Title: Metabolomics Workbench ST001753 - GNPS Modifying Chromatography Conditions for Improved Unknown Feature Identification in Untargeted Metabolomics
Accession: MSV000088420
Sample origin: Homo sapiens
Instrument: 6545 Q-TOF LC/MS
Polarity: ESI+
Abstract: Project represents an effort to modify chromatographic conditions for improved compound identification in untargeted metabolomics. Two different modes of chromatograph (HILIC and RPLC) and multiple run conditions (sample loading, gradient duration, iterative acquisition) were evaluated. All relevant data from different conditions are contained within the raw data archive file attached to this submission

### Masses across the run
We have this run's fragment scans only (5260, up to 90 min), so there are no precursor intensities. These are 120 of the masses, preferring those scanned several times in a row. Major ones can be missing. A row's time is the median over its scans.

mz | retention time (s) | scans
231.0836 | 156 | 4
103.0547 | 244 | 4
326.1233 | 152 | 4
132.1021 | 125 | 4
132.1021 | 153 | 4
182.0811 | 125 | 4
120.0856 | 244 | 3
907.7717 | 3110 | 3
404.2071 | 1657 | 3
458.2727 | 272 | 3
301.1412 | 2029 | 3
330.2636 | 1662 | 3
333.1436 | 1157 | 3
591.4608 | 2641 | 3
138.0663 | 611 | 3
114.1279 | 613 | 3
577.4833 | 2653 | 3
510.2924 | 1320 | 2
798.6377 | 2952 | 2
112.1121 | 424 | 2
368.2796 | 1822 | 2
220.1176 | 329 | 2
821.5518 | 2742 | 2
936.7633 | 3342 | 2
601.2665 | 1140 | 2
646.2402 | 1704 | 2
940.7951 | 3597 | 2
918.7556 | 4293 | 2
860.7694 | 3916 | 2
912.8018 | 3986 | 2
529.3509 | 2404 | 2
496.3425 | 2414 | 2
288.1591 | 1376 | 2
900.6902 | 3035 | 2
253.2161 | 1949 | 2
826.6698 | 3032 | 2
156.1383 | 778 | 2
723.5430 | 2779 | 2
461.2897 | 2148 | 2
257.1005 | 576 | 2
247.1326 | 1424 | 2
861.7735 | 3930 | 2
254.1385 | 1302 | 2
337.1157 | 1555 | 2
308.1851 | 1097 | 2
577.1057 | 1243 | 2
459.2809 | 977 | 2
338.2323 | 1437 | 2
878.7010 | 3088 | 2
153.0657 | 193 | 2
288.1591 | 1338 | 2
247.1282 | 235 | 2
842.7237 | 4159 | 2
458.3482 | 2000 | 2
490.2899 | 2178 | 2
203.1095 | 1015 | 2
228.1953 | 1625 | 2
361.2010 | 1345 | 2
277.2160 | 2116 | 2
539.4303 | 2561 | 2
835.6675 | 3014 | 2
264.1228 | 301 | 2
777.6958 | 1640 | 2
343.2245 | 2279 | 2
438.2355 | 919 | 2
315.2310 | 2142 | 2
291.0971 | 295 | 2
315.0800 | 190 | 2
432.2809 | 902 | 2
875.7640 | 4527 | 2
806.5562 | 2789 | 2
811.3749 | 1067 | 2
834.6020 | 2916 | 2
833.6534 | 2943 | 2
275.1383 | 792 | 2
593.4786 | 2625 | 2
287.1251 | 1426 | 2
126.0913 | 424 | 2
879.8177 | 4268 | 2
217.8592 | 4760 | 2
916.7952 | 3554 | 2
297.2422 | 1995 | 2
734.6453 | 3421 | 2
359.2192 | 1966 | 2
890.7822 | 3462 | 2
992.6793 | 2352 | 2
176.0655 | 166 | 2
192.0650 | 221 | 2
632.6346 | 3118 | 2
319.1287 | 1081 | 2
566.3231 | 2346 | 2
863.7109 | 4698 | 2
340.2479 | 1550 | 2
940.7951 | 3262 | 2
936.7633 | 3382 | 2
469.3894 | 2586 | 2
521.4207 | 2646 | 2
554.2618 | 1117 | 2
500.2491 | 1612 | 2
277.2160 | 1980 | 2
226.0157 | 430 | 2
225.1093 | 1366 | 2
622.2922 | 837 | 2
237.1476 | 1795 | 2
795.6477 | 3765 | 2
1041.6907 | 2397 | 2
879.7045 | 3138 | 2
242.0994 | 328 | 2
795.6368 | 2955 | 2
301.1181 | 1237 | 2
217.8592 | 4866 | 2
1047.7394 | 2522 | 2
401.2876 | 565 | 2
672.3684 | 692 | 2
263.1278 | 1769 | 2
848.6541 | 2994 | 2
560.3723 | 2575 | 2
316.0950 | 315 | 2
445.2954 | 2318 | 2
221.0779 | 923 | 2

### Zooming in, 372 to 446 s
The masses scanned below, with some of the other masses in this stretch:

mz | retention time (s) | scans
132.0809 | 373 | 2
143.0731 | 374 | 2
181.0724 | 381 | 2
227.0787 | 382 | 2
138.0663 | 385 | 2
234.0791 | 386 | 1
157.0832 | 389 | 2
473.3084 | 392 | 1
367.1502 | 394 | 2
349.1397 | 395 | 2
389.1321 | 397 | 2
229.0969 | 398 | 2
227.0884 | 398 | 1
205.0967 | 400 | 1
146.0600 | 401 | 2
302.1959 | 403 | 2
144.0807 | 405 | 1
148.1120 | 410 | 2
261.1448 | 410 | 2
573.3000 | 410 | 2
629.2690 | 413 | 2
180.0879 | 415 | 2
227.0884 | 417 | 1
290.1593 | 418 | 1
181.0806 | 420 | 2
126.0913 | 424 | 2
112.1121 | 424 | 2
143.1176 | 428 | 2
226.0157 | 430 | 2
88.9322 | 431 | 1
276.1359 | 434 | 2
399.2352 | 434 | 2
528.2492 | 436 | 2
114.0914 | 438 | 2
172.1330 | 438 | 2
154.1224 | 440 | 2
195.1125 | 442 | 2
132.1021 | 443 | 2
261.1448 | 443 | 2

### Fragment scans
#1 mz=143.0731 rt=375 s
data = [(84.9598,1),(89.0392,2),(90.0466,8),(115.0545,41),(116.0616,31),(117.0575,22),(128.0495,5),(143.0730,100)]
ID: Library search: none. Formula: undetermined. Mass differences fit HCN to 116.0616. By mass alone: 128.0495 C9H6N+, 115.0545 C9H7+.

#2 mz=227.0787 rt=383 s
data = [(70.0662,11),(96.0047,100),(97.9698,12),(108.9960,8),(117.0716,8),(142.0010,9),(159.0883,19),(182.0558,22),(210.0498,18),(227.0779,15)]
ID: Likely formula C11H12N2O2 ([M+Na]+, ion C11H12N2NaO2+). Confidence 0.90.
Fragment ions: 96.0047 C2H3NNaO2+; 227.0779 C11H12N2NaO2+ precursor
Ranked candidates for C11H12N2O2 [M+Na]+: 38% Tryptophan, NC(Cc1c[nH]c2ccccc12)C(=O)O; 62% other

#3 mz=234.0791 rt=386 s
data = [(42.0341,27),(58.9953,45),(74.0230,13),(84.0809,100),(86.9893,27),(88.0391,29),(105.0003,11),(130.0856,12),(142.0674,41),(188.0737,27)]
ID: Likely formula C9H15NO4S ([M+H]+, ion C9H16NO4S+). Confidence 0.98. Likely class: Carboxylic acids and derivatives.
Fragment ions: 42.0341 C2H4N+; 58.9953 C2H3S+; 74.0230 C2H4NO2+; 84.0809 C5H10N+; 86.9893 C3H3OS+; 88.0391 C3H6NO2+; 105.0003 C3H5O2S+; 130.0856 C6H12NO2+; 142.0674 C7H12NS+ (C2H4O4 lost); 188.0737 C8H14NO2S+ (CH2O2 lost)
Ranked candidates for C9H15NO4S [M+H]+: 17% CC(C)CC1(C(=O)O)NC(C(=O)O)CS1 (in silico); 4% CC(C)CC1NC(C(=O)O)C(C(=O)O)S1 (in silico); 79% other

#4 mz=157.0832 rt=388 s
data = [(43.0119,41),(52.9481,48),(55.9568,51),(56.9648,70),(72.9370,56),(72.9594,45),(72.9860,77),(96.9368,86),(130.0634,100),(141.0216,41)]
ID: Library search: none. Formula: undetermined.

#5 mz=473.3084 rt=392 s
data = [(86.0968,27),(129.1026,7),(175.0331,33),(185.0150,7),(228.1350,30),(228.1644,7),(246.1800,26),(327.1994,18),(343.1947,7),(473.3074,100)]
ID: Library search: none. Formula: undetermined. By mass alone: 129.1026 C6H13N2O+, 86.0968 C5H12N+.

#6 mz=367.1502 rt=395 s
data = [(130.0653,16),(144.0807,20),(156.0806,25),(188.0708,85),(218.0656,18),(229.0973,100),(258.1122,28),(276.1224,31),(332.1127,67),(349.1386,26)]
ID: Tentative: 1-beta-D-Glucopyranosyl-L-tryptophan (C17H22N2O7, [M+H]+), NC(Cc1cn(C2OC(CO)C(O)C(O)C2O)c2ccccc12)C(=O)O, or a close isomer. Class: Nucleoside and nucleotide analogues.
Fragment ions: 130.0653 C9H8N+; 144.0807 C10H10N+; 156.0806 C11H10N+; 188.0708 C11H10NO2+; 218.0656 C8H12NO6+; 229.0973 C13H13N2O2+; 258.1122 C15H16NO3+; 276.1224 C15H18NO4+ (C2H5NO3 lost); 332.1127 C17H18NO6+ (H2O + NH3 lost)

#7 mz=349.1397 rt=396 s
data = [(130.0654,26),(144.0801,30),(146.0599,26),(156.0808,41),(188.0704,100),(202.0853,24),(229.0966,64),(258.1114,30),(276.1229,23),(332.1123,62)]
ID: Appears at about the same time as scan 6, and together they fit one molecule, C17H22N2O7, as [M+H]+ there and [M+H-H2O]+ here. So this ion is probably C17H21N2O6+.
Fragment ions: 130.0654 C9H8N+; 144.0801 C10H10N+; 146.0599 C9H8NO+; 156.0808 C11H10N+; 188.0704 C11H10NO2+; 202.0853 C12H12NO2+; 229.0966 C13H13N2O2+; 258.1114 C15H16NO3+ (C2H5NO3 lost); 276.1229 C15H18NO4+ (C2H3NO2 lost); 332.1123 C17H18NO6+ (NH3 lost)

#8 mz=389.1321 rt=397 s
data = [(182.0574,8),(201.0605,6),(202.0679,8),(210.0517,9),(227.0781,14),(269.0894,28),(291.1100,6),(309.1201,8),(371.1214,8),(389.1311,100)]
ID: Elutes with scan 6, and the two masses fit one molecule, C17H22N2O7, as [M+H]+ there and [M+Na]+ here. So this ion is probably C17H22N2NaO7+.
Fragment ions: 182.0574 C10H9NNaO+; 202.0679 C6H13NNaO5+; 210.0517 C11H9NNaO2+; 227.0781 C11H12N2NaO2+; 269.0894 C13H14N2NaO3+; 309.1201 C16H18N2NaO3+ (CH4O4 lost); 371.1214 C17H20N2NaO6+ (H2O lost); 389.1311 C17H22N2NaO7+ precursor
Ranked candidates for C17H22N2O7 [M+Na]+: 12% O=CC(NC(Cc1c[nH]c2ccccc12)C(=O)O)C(O)C(O)C(O)CO (in silico); 10% O=C(O)C(CC1=C2C=CC=CC2N=C1)NCC1(O)OCC(O)C(O)C1O; 3% O=C(O)C(Cc1c[nH]c2ccccc12)NCC(=O)C(O)C(O)C(O)CO; 75% other

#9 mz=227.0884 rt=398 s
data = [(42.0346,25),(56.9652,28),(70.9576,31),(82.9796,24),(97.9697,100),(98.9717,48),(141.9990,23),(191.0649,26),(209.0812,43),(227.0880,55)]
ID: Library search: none. Formula: undetermined.

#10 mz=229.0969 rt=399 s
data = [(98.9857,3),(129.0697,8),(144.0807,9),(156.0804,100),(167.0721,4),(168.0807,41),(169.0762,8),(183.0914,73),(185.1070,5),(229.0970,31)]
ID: Composition C13H13N2O2+; not identified further. Confidence 1.00.
Fragment ions: 129.0697 C10H9+; 144.0807 C10H10N+ (C3H3NO2 lost); 156.0804 C11H10N+ (C2H3NO2 lost); 168.0807 C12H10N+ (CH3NO2 lost); 169.0762 C11H9N2+ (C2H4O2 lost); 183.0914 C12H11N2+ (CH2O2 lost); 185.1070 C12H13N2+ (CO2 lost); 229.0970 C13H13N2O2+ precursor

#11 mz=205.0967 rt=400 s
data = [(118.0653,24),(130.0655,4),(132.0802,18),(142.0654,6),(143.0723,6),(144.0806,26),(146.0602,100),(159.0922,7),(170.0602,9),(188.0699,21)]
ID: Likely formula C11H12N2O2 ([M+H]+, ion C11H13N2O2+). Confidence 0.96. Likely class: Indoles and derivatives.
Fragment ions: 118.0653 C8H8N+ (C3H5NO2 lost); 130.0655 C9H8N+ (C2H5NO2 lost); 132.0802 C9H10N+ (C2H3NO2 lost); 142.0654 C10H8N+ (CH5NO2 lost); 144.0806 C10H10N+ (CH3NO2 lost); 146.0602 C9H8NO+ (C2H5NO lost); 159.0922 C10H11N2+ (CH2O2 lost); 170.0602 C11H8NO+ (H2O + NH3 lost); 188.0699 C11H10NO2+ (NH3 lost)

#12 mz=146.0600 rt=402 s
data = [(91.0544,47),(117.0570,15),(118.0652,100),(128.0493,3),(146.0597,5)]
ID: Composition C9H8NO+; not identified further. Possibly formed in the source. Confidence 1.00.
Fragment ions: 91.0544 C7H7+ (C2HNO lost); 117.0570 C8H7N+•; 118.0652 C8H8N+ (CO lost); 146.0597 C9H8NO+ precursor

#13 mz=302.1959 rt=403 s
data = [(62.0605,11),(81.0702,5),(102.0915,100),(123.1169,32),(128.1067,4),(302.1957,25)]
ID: Tentatively CC1(C)CC(OC(=O)CCC(=O)O)CC(C)(C)N1CCO (C15H27NO5, [M+H]+). Confidence 0.65.
Fragment ions: 62.0605 C2H8NO+; 81.0702 C6H9+; 102.0915 C5H12NO+; 123.1169 C9H15+; 128.1067 C7H14NO+; 302.1957 C15H28NO5+ precursor
Ranked candidates for C15H27NO5 [M+H]+: 65% CC1(C)CC(OC(=O)CCC(=O)O)CC(C)(C)N1CCO; 5% CC1(C)CC(O)CC(C)(C)N1CCOC(=O)CCC(=O)O; 4% CCON1C(C)(C)CC(OC(=O)CCC(=O)O)CC1(C)C; 3% CC(O)N1C(C)(C)CC(OC(=O)CCC(=O)O)CC1(C)C; 23% other

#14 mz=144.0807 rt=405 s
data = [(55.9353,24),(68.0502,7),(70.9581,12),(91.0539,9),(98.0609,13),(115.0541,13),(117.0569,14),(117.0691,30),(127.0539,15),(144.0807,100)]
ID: Composition C10H10N+; not identified further. Confidence 1.00.
Fragment ions: 68.0502 C4H6N+ (C6H4 lost); 91.0539 C7H7+ (C3H3N lost); 115.0541 C9H7+ (CH3N lost); 117.0569 C8H7N+•; 117.0691 C9H9+ (HCN lost); 127.0539 C10H7+ (NH3 lost); 144.0807 C10H10N+ precursor

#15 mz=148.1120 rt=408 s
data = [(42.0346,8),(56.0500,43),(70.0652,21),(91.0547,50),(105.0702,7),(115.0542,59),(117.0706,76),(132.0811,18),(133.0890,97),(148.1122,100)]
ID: Composition C10H14N+; not identified further. Confidence 1.00.
Fragment ions: 42.0346 C2H4N+; 56.0500 C3H6N+ (C7H8 lost); 70.0652 C4H8N+ (C6H6 lost); 91.0547 C7H7+ (C3H7N lost); 105.0702 C8H9+ (C2H5N lost); 132.0811 C9H10N+ (CH4 lost); 133.0890 C9H11N+•; 148.1122 C10H14N+ precursor

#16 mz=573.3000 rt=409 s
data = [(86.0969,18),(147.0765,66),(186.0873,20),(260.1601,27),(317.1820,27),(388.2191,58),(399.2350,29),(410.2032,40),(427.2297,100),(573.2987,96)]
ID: [M+H]+ of C23H40N8O9; a weak lead is CCC(C)C(NC(=O)CNC(=O)C(N)CCC(N)=O)C(=O)NC(C)C(=O)NCC(=O)NC(CCC(N)=O)C(=O)O or something close to it. Confidence 0.51. Likely class: Polypeptides.
Fragment ions: 86.0969 C5H12N+; 147.0765 C5H11N2O3+; 186.0873 C7H12N3O3+; 388.2191 C16H30N5O6+; 410.2032 C18H28N5O6+; 573.2987 C23H41N8O9+ precursor

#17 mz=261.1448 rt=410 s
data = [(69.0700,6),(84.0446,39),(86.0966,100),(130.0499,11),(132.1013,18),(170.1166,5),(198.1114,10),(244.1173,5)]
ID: [M+H]+ of C11H20N2O5; a weak lead is 2-[[(4S)-4-amino-4-carboxybutanoyl]amino]hexanoic acid, CCCCC(NC(=O)CCC(N)C(=O)O)C(=O)O or something close to it. Confidence 0.51. Likely class: Carboxylic acids and derivatives.
Fragment ions: 69.0700 C5H9+; 84.0446 C4H6NO+; 86.0966 C5H12N+; 130.0499 C5H8NO3+; 132.1013 C6H14NO2+; 170.1166 C9H16NO2+ (C2H5NO3 lost); 198.1114 C10H16NO3+ (CH5NO2 lost); 244.1173 C11H18NO5+ (NH3 lost)

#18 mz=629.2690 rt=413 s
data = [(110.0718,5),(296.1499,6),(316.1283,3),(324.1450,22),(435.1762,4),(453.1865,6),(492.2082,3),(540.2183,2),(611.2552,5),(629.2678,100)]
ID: Likely formula C28H36N8O9 ([M+H]+, ion C28H37N8O9+). Confidence 0.99. Likely class: Polypeptides.
Fragment ions: 110.0718 C5H8N3+; 492.2082 C22H30N5O8+; 540.2183 C25H30N7O7+ (C3H7NO2 lost); 611.2552 C28H35N8O8+ (H2O lost); 629.2678 C28H37N8O9+ precursor
Ranked candidates for C28H36N8O9 [M+H]+: 22% CC(NC(=O)C(CO)NC(=O)C(CCC(=O)O)NC(=O)C(Cc1c[nH]c2ccccc12)NC(=O)C(N)Cc1cnc[nH]1)C(=O)O (in silico); 78% other

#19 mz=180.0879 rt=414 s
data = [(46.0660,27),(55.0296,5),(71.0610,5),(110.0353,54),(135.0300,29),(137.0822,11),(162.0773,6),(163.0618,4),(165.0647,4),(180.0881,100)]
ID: Tentatively CN(C)c1nc2nc[nH]c2c(=O)[nH]1 (C7H9N5O, [M+H]+). Confidence 0.62. Likely class: Imidazopyrimidines.
Fragment ions: 55.0296 C2H3N2+; 71.0610 C3H7N2+; 110.0353 C4H4N3O+ (C3H6N2 lost); 135.0300 C5H3N4O+ (C2H7N lost); 137.0822 C6H9N4+ (HNCO lost); 162.0773 C7H8N5+ (H2O lost); 163.0618 C7H7N4O+ (NH3 lost); 180.0881 C7H10N5O+ precursor
Ranked candidates for C7H9N5O [M+H]+: 62% CN(C)c1nc2nc[nH]c2c(=O)[nH]1; 38% other

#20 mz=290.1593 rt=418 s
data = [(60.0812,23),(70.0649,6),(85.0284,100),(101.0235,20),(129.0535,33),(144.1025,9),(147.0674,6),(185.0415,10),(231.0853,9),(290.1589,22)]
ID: CAR 6:1;O2, C13H23NO6, [M+H]+; acylcarnitine by its class-specific fragments.
Fragment ions: 60.0812 C3H10N+; 70.0649 C4H8N+; 85.0284 C4H5O2+; 101.0235 C4H5O3+; 129.0535 C6H9O3+; 144.1025 C7H14NO2+; 231.0853 C10H15O6+ (C3H9N lost); 290.1589 C13H24NO6+ precursor

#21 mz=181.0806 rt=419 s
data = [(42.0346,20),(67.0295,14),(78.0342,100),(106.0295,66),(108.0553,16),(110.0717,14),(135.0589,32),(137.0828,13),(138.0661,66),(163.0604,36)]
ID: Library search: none. Formula: undetermined. By mass alone: 78.0342 C5H4N+, 67.0295 C3H3N2+.

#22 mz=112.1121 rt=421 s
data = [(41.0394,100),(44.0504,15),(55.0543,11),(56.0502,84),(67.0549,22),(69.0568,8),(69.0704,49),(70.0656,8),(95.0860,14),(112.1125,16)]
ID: Ion formula probably C7H14N+. This spectrum alone may not be enough to confirm it. Confidence 0.64.
Fragment ions: 41.0394 C3H5+ (C4H9N lost); 55.0543 C4H7+ (C3H7N lost); 56.0502 C3H6N+ (C4H8 lost); 67.0549 C5H7+ (C2H7N lost); 69.0704 C5H9+ (C2H5N lost); 70.0656 C4H8N+ (C3H6 lost); 95.0860 C7H11+ (NH3 lost); 112.1125 C7H14N+ precursor

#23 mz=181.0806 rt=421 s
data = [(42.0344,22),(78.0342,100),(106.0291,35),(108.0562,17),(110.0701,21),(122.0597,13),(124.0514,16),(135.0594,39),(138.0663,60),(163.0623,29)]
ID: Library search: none. Formula: undetermined. By mass alone: 78.0342 C5H4N+, 42.0344 C2H4N+.

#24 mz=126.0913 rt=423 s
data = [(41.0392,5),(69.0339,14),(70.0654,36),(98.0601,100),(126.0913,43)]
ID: Composition C7H12NO+; not identified further. Confidence 1.00.
Fragment ions: 41.0392 C3H5+ (C4H7NO lost); 69.0339 C4H5O+ (C3H7N lost); 70.0654 C4H8N+ (C3H4O lost); 98.0601 C5H8NO+ (C2H4 lost); 126.0913 C7H12NO+ precursor
Ranked candidates: 29% 1-(3-hydroxypropyl)pyrrolidin-2-one, O=C1CCCN1CCCO as [M+H-H2O]+; 3% 1-prop-2-enylpyrrolidin-2-one, C=CCN1CCCC1=O as [M+H]+; 68% other

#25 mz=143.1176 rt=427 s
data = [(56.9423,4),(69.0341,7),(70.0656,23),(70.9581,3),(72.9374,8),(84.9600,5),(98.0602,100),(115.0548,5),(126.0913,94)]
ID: [M+H]+ of C7H14N2O, probably 1-(3-aminopropyl)pyrrolidin-2-one, NCCCN1CCCC1=O. Confidence 0.76. Likely class: Pyrrolidines.
Fragment ions: 69.0341 C4H5O+ (C3H10N2 lost); 70.0656 C4H8N+ pyrrolinium (proline/pyrrolidine immonium); 98.0602 C5H8NO+ (C2H7N lost); 126.0913 C7H12NO+ (NH3 lost)
Ranked candidates for C7H14N2O [M+H]+: 76% 1-(3-aminopropyl)pyrrolidin-2-one, NCCCN1CCCC1=O; 24% other

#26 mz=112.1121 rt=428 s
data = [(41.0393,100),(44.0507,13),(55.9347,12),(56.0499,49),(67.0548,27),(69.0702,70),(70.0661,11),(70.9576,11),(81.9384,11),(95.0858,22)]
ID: Likely formula C7H13N ([M+H]+, ion C7H14N+). Confidence 0.90.
Fragment ions: 41.0393 C3H5+ (C4H9N lost); 56.0499 C3H6N+ (C4H8 lost); 67.0548 C5H7+ (C2H7N lost); 69.0702 C5H9+ (C2H5N lost); 95.0858 C7H11+ (NH3 lost)

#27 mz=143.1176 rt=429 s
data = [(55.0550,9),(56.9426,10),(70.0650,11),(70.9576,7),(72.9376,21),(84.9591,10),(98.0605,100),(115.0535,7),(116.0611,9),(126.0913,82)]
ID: Ion formula probably C7H15N2O+. Another ion of the same compound would help confirm this. Confidence 0.82.
Fragment ions: 55.0550 C4H7+ (C3H8N2O lost); 70.0650 C4H8N+ (C3H7NO lost); 98.0605 C5H8NO+ (C2H7N lost); 126.0913 C7H12NO+ (NH3 lost)

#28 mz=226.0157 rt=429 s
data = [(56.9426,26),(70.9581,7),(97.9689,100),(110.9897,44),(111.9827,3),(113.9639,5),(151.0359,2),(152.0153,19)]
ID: Reads as inorganic or metal-containing ion. Confidence 0.80.

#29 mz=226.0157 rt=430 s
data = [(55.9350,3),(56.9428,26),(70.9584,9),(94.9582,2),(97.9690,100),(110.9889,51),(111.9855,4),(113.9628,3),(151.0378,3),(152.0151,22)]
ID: Reads as inorganic or metal-containing ion. Confidence 0.80.

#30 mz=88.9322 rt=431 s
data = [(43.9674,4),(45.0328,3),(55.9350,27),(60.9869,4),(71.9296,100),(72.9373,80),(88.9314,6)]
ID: Reads as inorganic or metal-containing ion. Confidence 0.80.

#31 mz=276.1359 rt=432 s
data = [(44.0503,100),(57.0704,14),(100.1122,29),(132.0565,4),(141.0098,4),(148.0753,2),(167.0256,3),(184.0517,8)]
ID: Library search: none. Formula: undetermined. By mass alone: 100.1122 C6H14N+, 57.0704 C4H9+.

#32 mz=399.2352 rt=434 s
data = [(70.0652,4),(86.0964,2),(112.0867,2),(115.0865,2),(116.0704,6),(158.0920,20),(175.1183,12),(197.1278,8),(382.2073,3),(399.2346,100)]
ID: Likely formula C17H30N6O5 ([M+H]+, ion C17H31N6O5+). Confidence 0.99. Likely class: Polypeptides.
Fragment ions: 70.0652 C4H8N+; 86.0964 C5H12N+; 112.0867 C5H10N3+; 115.0865 C5H11N2O+; 116.0704 C5H10NO2+; 158.0920 C6H12N3O2+; 175.1183 C6H15N4O2+; 197.1278 C10H17N2O2+; 382.2073 C17H28N5O5+ (NH3 lost); 399.2346 C17H31N6O5+ precursor
Ranked candidates for C17H30N6O5 [M+H]+: 45% CC(C)CC(NC(=O)C1CCC(=O)N1)C(=O)NC(CCCN=C(N)N)C(=O)O; 12% Pyroglutamylisoleucylarginine, CCC(C)C(NC(=O)C1CCC(=O)N1)C(=O)NC(CCCN=C(N)N)C(=O)O; 43% other

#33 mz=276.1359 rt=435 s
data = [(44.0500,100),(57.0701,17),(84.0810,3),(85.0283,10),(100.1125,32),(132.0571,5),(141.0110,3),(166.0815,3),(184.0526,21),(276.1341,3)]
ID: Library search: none. Tentative formulas, best first: C12H23NO4P+, score 0.58. If right, neutral C12H22NO4P, [M+H]+. Assuming C12H23NO4P+: assigned product ions: 100.1125 C6H14N+, 57.0701 C4H9+, 44.0500 C2H6N+.

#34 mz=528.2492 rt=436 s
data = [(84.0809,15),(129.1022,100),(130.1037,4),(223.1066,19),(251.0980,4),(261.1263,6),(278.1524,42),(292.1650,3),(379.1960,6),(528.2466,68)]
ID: Likely formula C23H37N5O7S ([M+H]+, ion C23H38N5O7S+). Confidence 1.00. Likely class: Polypeptides.
Fragment ions: 84.0809 C5H10N+; 129.1022 C6H13N2O+; 223.1066 C11H15N2O3+; 528.2466 C23H38N5O7S+ precursor
Ranked candidates for C23H37N5O7S [M+H]+: 17% CSCCC(NC(=O)C(CCCCN)NC(=O)C(Cc1ccc(O)cc1)NC(=O)C(N)CO)C(=O)O (in silico); 83% other

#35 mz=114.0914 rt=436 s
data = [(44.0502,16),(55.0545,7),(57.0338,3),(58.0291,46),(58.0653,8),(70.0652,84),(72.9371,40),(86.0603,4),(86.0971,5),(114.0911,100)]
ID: Likely formula C6H11NO ([M+H]+, ion C6H12NO+). Confidence 0.81.
Fragment ions: 44.0502 C2H6N+ (C4H6O lost); 55.0545 C4H7+ (C2H5NO lost); 58.0291 C2H4NO+ (C4H8 lost); 58.0653 C3H8N+ (C3H4O lost); 70.0652 C4H8N+ (C2H4O lost); 86.0603 C4H8NO+ (C2H4 lost); 86.0971 C5H12N+ (CO lost); 114.0911 C6H12NO+ precursor

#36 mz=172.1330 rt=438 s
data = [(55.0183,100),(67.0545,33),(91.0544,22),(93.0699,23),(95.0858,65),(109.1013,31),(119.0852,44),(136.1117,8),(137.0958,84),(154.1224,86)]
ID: gabapentin, C9H17NO2, [M+H]+, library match (level 2). SMILES NCC1(CC(=O)O)CCCCC1. Class: Carboxylic acids and derivatives.
Fragment ions: 55.0183 C3H3O+; 67.0545 C5H7+; 91.0544 C7H7+; 93.0699 C7H9+; 95.0858 C7H11+ (C2H7NO2 lost); 109.1013 C8H13+ (CH5NO2 lost); 119.0852 C9H11+ (2 H2O + NH3 lost); 136.1117 C9H14N+ (2 H2O lost); 137.0958 C9H13O+ (H2O + NH3 lost); 154.1224 C9H16NO+ (H2O lost)

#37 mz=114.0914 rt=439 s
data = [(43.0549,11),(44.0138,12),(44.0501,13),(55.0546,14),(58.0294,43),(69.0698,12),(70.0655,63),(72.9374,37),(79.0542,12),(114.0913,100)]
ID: Likely formula C6H11NO ([M+H]+, ion C6H12NO+). Confidence 0.81.
Fragment ions: 43.0549 C3H7+ (C3H5NO lost); 44.0138 CH2NO+ (C5H10 lost); 44.0501 C2H6N+ (C4H6O lost); 55.0546 C4H7+ (C2H5NO lost); 58.0294 C2H4NO+ (C4H8 lost); 69.0698 C5H9+ (CH3NO lost); 70.0655 C4H8N+ (C2H4O lost); 79.0542 C6H7+ (H2O + NH3 lost); 114.0913 C6H12NO+ precursor

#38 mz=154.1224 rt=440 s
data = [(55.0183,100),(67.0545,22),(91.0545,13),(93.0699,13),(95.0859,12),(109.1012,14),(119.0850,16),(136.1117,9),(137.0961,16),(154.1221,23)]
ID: Elutes with scan 36, and the two masses fit one molecule, C9H17NO2, as [M+H]+ there and [M+H-H2O]+ here. The ion is then C9H16NO+.
Fragment ions: 55.0183 C3H3O+ (C6H13N lost); 67.0545 C5H7+ (C4H9NO lost); 91.0545 C7H7+; 93.0699 C7H9+ (C2H7NO lost); 95.0859 C7H11+ (C2H5NO lost); 109.1012 C8H13+ (CH3NO lost); 119.0850 C9H11+ (H2O + NH3 lost); 136.1117 C9H14N+ (H2O lost); 137.0961 C9H13O+ (NH3 lost); 154.1221 C9H16NO+ precursor

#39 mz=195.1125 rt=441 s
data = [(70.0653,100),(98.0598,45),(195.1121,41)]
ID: [M+H]+ of C10H14N2O2; a weak lead is O=C1C2CCCN2C(=O)C2CCCN12 or something close to it. Confidence 0.68.
Fragment ions: 70.0653 C4H8N+; 98.0598 C5H8NO+ (C5H7NO lost); 195.1121 C10H15N2O2+ precursor

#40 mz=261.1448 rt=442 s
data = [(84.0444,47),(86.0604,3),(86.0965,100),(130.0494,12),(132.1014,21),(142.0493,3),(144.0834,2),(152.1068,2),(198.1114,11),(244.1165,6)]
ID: [M+H]+ of C11H20N2O5; a weak lead is 2-[[(4S)-4-amino-4-carboxybutanoyl]amino]hexanoic acid, CCCCC(NC(=O)CCC(N)C(=O)O)C(=O)O or something close to it. Confidence 0.51. Likely class: Carboxylic acids and derivatives.
Fragment ions: 84.0444 C4H6NO+; 86.0965 C5H12N+; 130.0494 C5H8NO3+; 132.1014 C6H14NO2+; 198.1114 C10H16NO3+ (CH5NO2 lost); 244.1165 C11H18NO5+ (NH3 lost)

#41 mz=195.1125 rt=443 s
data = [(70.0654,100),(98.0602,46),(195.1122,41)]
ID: [M+H]+ of C10H14N2O2; a weak lead is O=C1C2CCCN2C(=O)C2CCCN12 or something close to it. Confidence 0.65.
Fragment ions: 70.0654 C4H8N+; 98.0602 C5H8NO+ (C5H7NO lost); 195.1122 C10H15N2O2+ precursor

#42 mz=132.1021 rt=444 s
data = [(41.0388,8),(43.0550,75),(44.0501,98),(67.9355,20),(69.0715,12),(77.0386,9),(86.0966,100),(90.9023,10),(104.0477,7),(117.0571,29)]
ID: Likely formula C6H13NO2 ([M+H]+, ion C6H14NO2+). Confidence 0.99. Likely class: Carboxylic acids and derivatives.
Fragment ions: 41.0388 C3H5+ (C3H9NO2 lost); 43.0550 C3H7+ (C3H7NO2 lost); 44.0501 C2H6N+ (C4H8O2 lost); 86.0966 C5H12N+ (CH2O2 lost)
Ranked candidates for C6H13NO2 [M+H]+: 46% Leucine, CC(C)CC(N)C(=O)O; 54% other

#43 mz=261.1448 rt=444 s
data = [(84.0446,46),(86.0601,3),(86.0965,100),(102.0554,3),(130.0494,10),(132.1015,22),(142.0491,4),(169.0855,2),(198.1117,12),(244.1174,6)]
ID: [M+H]+ of C11H20N2O5; a weak lead is 2-[[(4S)-4-amino-4-carboxybutanoyl]amino]hexanoic acid, CCCCC(NC(=O)CCC(N)C(=O)O)C(=O)O or something close to it. Confidence 0.51. Likely class: Carboxylic acids and derivatives.
Fragment ions: 84.0446 C4H6NO+; 86.0965 C5H12N+; 130.0494 C5H8NO3+; 132.1015 C6H14NO2+; 142.0491 C6H8NO3+; 198.1117 C10H16NO3+ (CH5NO2 lost); 244.1174 C11H18NO5+ (NH3 lost)

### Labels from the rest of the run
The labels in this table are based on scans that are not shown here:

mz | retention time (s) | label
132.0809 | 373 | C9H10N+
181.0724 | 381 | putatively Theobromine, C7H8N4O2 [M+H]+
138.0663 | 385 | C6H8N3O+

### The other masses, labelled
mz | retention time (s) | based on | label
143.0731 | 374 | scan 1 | unknown
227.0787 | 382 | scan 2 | probably C11H12N2O2 [M+Na]+
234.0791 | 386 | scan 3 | probably C9H15NO4S [M+H]+
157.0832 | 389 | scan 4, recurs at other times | unknown (perhaps background, or a peak's tail)
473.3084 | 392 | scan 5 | unknown
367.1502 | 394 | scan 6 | tentatively 1-beta-D-Glucopyranosyl-L-tryptophan or an isomer, C17H22N2O7 [M+H]+
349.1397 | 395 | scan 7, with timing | probably [M+H-H2O]+ of the molecule that gives 367.1502 (tentatively 1-beta-D-Glucopyranosyl-L-tryptophan or an isomer)
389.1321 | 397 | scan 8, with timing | probably [M+Na]+ of the molecule that gives 367.1502 (tentatively 1-beta-D-Glucopyranosyl-L-tryptophan or an isomer)
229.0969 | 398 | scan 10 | C13H13N2O2+
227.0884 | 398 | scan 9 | unknown
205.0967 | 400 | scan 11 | probably C11H12N2O2 [M+H]+
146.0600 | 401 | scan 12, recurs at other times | C9H8NO+ (perhaps background, or a peak's tail)
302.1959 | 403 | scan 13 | tentatively CC1(C)CC(OC(=O)CCC(=O)O)CC(C)(C)N1CCO, C15H27NO5 [M+H]+, usually a lab contaminant
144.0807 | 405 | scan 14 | C10H10N+
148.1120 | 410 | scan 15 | C10H14N+
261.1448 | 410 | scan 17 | tentatively 2-[[(4S)-4-amino-4-carboxybutanoyl]amino]hexanoic acid or an isomer, C11H20N2O5 [M+H]+
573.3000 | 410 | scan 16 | tentatively CCC(C)C(NC(=O)CNC(=O)C(N)CCC(N)=O)C(=O)NC(C)C(=O)NCC(=O)NC(CCC(N)=O)C(=O)O or an isomer, C23H40N8O9 [M+H]+
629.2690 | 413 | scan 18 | probably C28H36N8O9 [M+H]+
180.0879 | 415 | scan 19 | tentatively CN(C)c1nc2nc[nH]c2c(=O)[nH]1, C7H9N5O [M+H]+
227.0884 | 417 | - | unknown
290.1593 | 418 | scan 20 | CAR 6:1;O2, C13H23NO6 [M+H]+
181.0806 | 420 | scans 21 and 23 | unknown
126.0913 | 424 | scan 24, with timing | probably [M+H-NH3]+ of the molecule that gives 143.1176 (likely 1-(3-aminopropyl)pyrrolidin-2-one)
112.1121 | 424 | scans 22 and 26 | probably C7H13N [M+H]+
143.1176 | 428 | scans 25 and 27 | likely 1-(3-aminopropyl)pyrrolidin-2-one, C7H14N2O [M+H]+
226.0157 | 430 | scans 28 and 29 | probably an inorganic or metal-containing ion
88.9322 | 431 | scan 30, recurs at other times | probably an inorganic or metal-containing ion (perhaps background, or a peak's tail)
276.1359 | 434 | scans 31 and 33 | unknown
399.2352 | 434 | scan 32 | probably C17H30N6O5 [M+H]+
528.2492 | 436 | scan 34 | probably C23H37N5O7S [M+H]+
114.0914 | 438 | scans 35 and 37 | probably C6H11NO [M+H]+
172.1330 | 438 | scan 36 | putatively gabapentin, C9H17NO2 [M+H]+
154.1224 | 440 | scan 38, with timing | probably [M+H-H2O]+ of the molecule that gives 172.1330 (putatively gabapentin)
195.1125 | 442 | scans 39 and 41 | tentatively O=C1C2CCCN2C(=O)C2CCCN12 or an isomer, C10H14N2O2 [M+H]+
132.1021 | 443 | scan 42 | probably C6H13NO2 [M+H]+
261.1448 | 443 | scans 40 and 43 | tentatively 2-[[(4S)-4-amino-4-carboxybutanoyl]amino]hexanoic acid or an isomer, C11H20N2O5 [M+H]+

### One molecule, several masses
- At 394 s, 3 masses probably come from one molecule, tentatively 1-beta-D-Glucopyranosyl-L-tryptophan or an isomer (C17H22N2O7): 367.1502 [M+H]+, 389.1321 [M+Na]+ and 349.1397 [M+H-H2O]+.
- At 428 s, 2 masses probably come from one molecule, likely 1-(3-aminopropyl)pyrrolidin-2-one (C7H14N2O): 143.1176 [M+H]+ and 126.0913 [M+H-NH3]+.
- At 438 s, 2 masses probably come from one molecule, putatively gabapentin (C9H17NO2): 172.1330 [M+H]+ and 154.1224 [M+H-H2O]+.